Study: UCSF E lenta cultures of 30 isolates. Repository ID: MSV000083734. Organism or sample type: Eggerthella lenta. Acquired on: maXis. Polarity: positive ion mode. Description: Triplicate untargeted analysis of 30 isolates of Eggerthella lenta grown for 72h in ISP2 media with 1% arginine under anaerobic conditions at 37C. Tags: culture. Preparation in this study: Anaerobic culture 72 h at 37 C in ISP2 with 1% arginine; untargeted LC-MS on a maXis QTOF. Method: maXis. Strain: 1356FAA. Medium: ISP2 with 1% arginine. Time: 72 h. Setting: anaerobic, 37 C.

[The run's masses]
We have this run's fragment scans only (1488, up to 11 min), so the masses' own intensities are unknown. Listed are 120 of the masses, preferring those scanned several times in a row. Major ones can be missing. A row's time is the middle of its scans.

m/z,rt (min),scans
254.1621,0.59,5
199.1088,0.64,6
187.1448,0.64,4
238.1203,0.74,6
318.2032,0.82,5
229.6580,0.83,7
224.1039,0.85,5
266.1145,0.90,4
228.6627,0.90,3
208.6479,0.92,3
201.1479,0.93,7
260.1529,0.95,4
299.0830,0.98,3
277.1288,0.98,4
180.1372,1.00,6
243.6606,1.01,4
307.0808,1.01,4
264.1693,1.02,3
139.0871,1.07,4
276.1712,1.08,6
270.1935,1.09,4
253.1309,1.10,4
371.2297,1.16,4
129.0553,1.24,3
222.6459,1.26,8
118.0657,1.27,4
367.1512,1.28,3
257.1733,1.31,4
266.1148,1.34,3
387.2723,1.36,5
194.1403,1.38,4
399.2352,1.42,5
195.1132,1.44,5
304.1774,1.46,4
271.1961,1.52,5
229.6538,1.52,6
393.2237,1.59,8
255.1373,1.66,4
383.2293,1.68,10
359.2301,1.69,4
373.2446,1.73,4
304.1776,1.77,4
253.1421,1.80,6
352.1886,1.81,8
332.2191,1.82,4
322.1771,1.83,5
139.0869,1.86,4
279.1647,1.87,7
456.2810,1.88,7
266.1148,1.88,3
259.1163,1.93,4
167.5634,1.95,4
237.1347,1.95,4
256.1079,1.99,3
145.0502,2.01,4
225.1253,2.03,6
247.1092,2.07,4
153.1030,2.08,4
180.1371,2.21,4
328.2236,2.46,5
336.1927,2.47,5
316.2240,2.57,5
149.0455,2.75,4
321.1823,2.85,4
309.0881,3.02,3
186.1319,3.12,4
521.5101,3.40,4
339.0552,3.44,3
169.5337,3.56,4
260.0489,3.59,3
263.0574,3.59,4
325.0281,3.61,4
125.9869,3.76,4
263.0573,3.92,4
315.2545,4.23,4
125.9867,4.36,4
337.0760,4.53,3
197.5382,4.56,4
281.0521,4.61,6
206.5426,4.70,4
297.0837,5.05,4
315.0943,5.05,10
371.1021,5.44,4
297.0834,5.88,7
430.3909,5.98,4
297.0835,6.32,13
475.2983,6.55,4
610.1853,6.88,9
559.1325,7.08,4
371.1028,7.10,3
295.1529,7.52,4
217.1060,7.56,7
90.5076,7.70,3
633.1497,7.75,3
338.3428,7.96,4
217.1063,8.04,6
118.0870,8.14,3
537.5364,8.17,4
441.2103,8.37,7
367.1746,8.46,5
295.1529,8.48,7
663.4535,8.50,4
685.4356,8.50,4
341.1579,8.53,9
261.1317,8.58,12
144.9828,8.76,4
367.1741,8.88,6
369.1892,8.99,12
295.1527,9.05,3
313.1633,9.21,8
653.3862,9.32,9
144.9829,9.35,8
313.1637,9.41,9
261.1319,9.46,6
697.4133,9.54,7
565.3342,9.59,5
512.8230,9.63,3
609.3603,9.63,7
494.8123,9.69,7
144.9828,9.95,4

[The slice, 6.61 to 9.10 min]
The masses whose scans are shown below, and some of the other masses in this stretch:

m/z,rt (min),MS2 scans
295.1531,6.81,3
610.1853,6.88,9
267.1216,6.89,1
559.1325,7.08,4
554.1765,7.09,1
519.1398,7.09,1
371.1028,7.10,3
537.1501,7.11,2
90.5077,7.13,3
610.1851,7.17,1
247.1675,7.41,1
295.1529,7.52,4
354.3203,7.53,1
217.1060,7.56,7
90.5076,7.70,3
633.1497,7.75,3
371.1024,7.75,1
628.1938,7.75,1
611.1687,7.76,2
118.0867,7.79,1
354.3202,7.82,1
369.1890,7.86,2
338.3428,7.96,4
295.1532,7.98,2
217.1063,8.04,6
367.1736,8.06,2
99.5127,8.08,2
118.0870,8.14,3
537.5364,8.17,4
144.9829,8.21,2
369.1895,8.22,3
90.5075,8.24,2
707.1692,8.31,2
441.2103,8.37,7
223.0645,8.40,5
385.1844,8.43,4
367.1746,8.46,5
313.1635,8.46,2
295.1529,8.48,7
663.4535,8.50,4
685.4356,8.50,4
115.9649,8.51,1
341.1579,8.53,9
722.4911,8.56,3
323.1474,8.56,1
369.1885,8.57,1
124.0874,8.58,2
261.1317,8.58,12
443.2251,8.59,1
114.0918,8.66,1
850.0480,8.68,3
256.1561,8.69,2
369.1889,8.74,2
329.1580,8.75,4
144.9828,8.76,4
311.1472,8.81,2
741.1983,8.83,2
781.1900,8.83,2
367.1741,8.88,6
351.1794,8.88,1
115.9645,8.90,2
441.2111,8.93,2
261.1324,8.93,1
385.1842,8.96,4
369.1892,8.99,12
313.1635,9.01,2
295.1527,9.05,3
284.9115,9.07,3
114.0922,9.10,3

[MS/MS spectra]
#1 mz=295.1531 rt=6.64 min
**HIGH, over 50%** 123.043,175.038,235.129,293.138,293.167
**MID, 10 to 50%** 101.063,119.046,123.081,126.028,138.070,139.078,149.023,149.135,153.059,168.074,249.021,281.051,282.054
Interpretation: Small ions: 123.081 C8H11O+.

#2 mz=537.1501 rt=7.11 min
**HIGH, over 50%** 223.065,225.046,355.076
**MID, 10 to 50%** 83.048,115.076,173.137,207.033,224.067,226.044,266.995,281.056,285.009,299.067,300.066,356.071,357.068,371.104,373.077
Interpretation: Small ions: 115.076 C6H11O2+.

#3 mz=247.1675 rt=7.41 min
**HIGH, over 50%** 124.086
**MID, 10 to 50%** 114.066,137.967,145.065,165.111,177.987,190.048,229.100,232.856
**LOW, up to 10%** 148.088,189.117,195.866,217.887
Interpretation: Best ion formula, uncertain: C12H19N6+. This spectrum alone may not be enough to confirm it. Confidence 0.75.
Annotated peaks: 148.088: C8H10N3+; 124.086: C6H10N3+

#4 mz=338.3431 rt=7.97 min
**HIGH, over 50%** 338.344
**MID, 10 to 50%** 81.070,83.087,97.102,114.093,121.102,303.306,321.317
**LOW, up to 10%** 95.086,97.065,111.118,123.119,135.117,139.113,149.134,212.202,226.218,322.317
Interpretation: C22H43NO, seen as [M+H]+: FA 22:1 amide. Double-bond position and branching are not determined.
Annotated peaks: 338.344: C22H44NO+ (precursor); 321.317: C22H41O+; 303.306: C22H39+; 226.218: C14H28NO+; 212.202: C13H26NO+; 149.134: C11H17+; 139.113: C9H15O+; 135.117: C10H15+; 121.102: C9H13+; 111.118: C8H15+; 97.102: C7H13+; 97.065: C6H9O+; 95.086: C7H11+; 83.087: C6H11+; 81.070: C6H9+

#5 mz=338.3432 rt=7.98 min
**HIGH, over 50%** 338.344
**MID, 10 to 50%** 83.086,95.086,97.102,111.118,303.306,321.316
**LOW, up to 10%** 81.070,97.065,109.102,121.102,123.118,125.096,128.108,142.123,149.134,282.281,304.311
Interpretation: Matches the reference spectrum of FA 22:1 amide: C22H43NO, ion [M+H]+. The chain is known only by its carbons and double bonds. Belongs to fatty acid amide.
Annotated peaks: 338.344: C22H44NO+ (precursor); 321.316: C22H41O+; 303.306: C22H39+; 282.281: C18H36NO+; 142.123: C8H16NO+; 128.108: C7H14NO+; 125.096: C8H13O+; 123.118: C9H15+; 121.102: C9H13+; 109.102: C8H13+; 97.102: C7H13+; 97.065: C6H9O+; 95.086: C7H11+; 83.086: C6H11+; 81.070: C6H9+

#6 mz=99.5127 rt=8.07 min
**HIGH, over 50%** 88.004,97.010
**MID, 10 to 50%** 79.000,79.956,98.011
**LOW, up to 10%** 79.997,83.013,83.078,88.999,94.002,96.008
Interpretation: Not annotated.

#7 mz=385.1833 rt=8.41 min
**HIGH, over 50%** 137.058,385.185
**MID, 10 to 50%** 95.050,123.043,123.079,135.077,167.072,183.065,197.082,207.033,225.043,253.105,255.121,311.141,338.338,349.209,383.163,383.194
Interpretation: Reads as siloxane background ion. A better scan would help confirm this. Confidence 0.93.

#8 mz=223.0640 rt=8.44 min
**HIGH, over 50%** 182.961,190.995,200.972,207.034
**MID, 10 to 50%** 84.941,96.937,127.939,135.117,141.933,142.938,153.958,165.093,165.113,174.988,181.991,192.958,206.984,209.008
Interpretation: No annotation.

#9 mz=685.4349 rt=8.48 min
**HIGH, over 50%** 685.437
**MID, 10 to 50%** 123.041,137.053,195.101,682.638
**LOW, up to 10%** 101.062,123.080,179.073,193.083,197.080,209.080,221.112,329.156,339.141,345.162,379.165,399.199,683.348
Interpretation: The ion is C42H63NaO4P+. This ion alone may not settle the call.

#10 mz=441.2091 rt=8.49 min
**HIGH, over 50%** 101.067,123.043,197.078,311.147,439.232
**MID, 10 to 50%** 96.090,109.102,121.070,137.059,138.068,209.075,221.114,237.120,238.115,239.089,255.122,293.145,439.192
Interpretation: Small ions: 109.102 C8H13+.

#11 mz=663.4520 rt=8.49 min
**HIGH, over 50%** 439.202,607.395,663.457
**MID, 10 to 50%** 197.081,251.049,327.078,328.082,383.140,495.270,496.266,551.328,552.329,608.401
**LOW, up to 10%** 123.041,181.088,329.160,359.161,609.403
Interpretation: Best ion formula, uncertain: C42H64O4P+. Confidence 0.60. Class: Organic phosphoric acids and derivatives.
Annotated peaks: 663.457: C42H64O4P+ (precursor); 607.395: C38H56O4P+; 551.328: C34H48O4P+; 495.270: C30H40O4P+; 439.202: C26H32O4P+; 383.140: C22H24O4P+; 327.078: C18H16O4P+

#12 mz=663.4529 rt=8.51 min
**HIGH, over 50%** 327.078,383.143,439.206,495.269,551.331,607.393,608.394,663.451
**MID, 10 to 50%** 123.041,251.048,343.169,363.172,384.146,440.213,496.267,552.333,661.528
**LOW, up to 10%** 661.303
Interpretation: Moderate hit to Tris(2,4-di-tert-butylphenyl)phosphate, CC(C)(C)c1ccc(OP(=O)(Oc2ccc(C(C)(C)C)cc2C(C)(C)C)Oc2ccc(C(C)(C)C)cc2C(C)(C)C)c(C(C)(C)C)c1; C42H63O4P as [M+H]+. The formula is firmer than the structure. Compound class: Organic acids and derivatives > Organic phosphoric acids and derivatives.
Annotated peaks: 663.451: C42H64O4P+ (precursor); 607.393: C38H56O4P+; 551.331: C34H48O4P+; 495.269: C30H40O4P+; 440.213: C26H33O4P+•; 439.206: C26H32O4P+; 383.143: C22H24O4P+; 327.078: C18H16O4P+

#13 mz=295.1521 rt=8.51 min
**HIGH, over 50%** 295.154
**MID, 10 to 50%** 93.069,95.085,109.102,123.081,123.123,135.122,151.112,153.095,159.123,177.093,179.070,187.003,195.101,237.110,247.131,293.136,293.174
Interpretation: Best ion formula, uncertain: C14H24NaO5+. This spectrum alone may not be enough to confirm it.

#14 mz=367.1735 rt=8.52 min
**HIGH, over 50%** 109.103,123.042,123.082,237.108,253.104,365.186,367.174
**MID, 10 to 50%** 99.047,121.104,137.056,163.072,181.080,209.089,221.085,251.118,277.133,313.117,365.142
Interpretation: Not annotated.

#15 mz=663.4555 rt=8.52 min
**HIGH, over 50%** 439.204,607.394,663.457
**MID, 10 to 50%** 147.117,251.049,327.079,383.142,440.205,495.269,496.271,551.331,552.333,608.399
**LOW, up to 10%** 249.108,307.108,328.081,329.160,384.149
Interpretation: Level 3: C42H63O4P | [M+H]+ | Tris(2,4-di-tert-butylphenyl)phosphate or isomer | CC(C)(C)c1ccc(OP(=O)(Oc2ccc(C(C)(C)C)cc2C(C)(C)C)Oc2ccc(C(C)(C)C)cc2C(C)(C)C)c(C(C)(C)C)c1. (Organic phosphoric acids and derivatives).
Annotated peaks: 663.457: C42H64O4P+ (precursor); 607.394: C38H56O4P+; 551.331: C34H48O4P+; 495.269: C30H40O4P+; 439.204: C26H32O4P+; 383.142: C22H24O4P+

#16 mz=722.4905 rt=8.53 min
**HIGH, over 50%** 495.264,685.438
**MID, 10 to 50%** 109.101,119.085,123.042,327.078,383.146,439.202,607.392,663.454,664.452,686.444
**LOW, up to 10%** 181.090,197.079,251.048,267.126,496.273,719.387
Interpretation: Small ions: 119.085 C9H11+, 109.101 C8H13+.

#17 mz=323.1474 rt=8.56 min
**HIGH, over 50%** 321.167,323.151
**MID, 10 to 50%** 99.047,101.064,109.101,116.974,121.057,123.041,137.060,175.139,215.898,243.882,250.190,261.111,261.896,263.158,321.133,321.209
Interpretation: No annotation.

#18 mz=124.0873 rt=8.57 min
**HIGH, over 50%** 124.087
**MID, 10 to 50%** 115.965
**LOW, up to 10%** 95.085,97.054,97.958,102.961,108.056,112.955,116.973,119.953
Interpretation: The ion is C6H10N3+. A better scan would help confirm this.

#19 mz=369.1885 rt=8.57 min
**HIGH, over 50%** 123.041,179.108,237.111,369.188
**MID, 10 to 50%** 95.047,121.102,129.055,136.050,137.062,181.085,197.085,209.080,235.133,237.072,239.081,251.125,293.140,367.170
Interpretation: Small ions: 121.102 C9H13+. Candidate ion formulas, none certain: C17H30NaO7+ 0.09.

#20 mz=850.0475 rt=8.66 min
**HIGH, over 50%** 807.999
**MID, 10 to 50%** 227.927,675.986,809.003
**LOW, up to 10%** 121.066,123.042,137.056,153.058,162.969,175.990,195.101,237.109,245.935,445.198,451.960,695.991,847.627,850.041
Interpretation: Precursor loses C3H6 to 807.999. Small ions: 121.066 C8H9O+.

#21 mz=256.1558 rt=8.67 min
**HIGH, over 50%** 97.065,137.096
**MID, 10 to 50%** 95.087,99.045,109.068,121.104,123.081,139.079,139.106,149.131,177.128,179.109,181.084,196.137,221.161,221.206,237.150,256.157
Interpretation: Best ion formula, uncertain: C13H22NO4+. A better scan would help confirm this.

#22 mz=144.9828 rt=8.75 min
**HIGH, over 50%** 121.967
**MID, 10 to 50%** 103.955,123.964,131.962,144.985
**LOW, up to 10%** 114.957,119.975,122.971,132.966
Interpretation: Reads as inorganic or metal-containing ion. Confidence 0.80.

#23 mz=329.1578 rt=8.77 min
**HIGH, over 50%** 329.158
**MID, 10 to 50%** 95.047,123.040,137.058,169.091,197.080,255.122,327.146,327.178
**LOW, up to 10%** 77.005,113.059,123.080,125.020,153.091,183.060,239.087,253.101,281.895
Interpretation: Best ion formula, uncertain: C14H26NaO7+.

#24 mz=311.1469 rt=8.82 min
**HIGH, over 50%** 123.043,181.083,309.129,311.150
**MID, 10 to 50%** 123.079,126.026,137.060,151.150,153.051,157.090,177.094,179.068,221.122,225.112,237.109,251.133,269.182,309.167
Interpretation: No annotation.

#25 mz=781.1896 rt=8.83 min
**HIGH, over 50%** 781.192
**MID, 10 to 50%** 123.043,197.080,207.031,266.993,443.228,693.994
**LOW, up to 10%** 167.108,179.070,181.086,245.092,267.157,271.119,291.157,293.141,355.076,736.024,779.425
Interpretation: Small ions: 167.108 C10H15O2+.

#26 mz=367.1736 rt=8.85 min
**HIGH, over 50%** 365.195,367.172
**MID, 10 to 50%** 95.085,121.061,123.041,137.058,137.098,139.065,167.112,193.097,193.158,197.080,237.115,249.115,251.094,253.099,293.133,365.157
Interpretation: Best ion formula, uncertain: C17H28NaO7+. This spectrum alone may not be enough to confirm it.

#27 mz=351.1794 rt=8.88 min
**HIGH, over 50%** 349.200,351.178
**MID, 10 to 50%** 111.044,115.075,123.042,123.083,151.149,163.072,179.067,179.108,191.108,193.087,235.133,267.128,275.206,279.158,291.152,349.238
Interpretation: Small ions: 151.149 C11H19+.

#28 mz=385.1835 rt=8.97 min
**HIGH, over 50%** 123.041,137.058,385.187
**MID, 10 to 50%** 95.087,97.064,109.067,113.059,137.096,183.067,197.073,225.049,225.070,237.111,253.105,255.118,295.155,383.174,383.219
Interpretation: Not annotated.

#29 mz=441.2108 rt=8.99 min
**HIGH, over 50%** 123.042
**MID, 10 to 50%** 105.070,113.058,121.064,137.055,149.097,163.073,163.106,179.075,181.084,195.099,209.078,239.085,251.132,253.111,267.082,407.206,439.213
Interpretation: Small ions: 149.097 C10H13O+, 105.070 C8H9+.

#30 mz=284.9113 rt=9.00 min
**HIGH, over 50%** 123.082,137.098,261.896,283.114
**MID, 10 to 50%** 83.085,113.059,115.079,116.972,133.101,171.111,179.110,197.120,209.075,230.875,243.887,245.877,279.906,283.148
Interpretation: Small ions: 83.085 C6H11+.

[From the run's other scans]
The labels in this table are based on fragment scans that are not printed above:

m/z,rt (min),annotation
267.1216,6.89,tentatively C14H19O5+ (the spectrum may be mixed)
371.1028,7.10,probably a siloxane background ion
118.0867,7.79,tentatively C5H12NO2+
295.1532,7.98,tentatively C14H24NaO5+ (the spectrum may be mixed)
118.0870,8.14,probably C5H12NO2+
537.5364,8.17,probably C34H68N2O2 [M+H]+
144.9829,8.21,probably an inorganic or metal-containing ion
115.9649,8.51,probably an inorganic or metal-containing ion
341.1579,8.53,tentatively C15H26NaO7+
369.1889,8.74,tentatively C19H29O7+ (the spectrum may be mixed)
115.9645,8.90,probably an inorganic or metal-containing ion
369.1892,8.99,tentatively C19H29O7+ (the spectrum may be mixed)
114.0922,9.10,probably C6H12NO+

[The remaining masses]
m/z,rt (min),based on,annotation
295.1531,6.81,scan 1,unknown
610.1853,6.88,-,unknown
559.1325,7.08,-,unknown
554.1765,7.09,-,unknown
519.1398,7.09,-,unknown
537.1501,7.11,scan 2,unknown
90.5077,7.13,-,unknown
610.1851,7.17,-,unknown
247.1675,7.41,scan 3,tentatively C12H19N6+
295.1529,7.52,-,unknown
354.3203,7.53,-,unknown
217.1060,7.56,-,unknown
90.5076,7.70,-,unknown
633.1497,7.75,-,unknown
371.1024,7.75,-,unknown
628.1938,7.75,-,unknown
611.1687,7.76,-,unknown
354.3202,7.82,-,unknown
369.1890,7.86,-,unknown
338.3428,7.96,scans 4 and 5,"putatively FA 22:1 amide, C22H43NO [M+H]+, usually a lab contaminant"
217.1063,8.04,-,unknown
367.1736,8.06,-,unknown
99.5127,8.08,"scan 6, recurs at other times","unknown (perhaps background, or a peak's tail)"
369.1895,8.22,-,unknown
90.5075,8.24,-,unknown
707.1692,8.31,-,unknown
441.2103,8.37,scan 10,unknown
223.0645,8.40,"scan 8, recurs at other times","unknown (perhaps background, or a peak's tail)"
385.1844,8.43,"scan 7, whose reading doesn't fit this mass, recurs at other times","unknown (perhaps background, or a peak's tail)"
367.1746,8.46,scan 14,unknown
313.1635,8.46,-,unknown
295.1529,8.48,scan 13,tentatively C14H24NaO5+
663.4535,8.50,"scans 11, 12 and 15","tentatively Tris(2,4-di-tert-butylphenyl)phosphate or an isomer, C42H63O4P [M+H]+, usually a lab contaminant"
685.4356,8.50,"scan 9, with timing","probably [M+Na]+ of the molecule that gives 663.4535 (tentatively Tris(2,4-di-tert-butylphenyl)phosphate or an isomer), usually a lab contaminant"
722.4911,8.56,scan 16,unknown
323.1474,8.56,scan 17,unknown
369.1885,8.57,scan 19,unknown
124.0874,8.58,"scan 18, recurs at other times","probably C6H10N3+ (perhaps background, or a peak's tail)"
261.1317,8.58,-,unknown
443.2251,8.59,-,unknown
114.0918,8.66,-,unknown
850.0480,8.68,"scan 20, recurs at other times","unknown (perhaps background, or a peak's tail)"
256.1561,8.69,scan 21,tentatively C13H22NO4+
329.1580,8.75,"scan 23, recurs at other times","tentatively C14H26NaO7+ (perhaps background, or a peak's tail)"
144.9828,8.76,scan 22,probably an inorganic or metal-containing ion
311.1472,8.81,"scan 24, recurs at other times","unknown (perhaps background, or a peak's tail)"
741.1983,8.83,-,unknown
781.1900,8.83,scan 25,unknown
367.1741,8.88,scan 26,tentatively C17H28NaO7+
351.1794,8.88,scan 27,unknown
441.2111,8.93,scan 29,unknown
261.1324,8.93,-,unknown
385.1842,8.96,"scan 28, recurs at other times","unknown (perhaps background, or a peak's tail)"
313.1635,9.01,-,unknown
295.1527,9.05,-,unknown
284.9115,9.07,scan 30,unknown

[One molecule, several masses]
- At 8.50 min, 2 masses probably come from one molecule, tentatively Tris(2,4-di-tert-butylphenyl)phosphate or an isomer (C42H63O4P), usually a lab contaminant: 663.4535 [M+H]+ and 685.4356 [M+Na]+.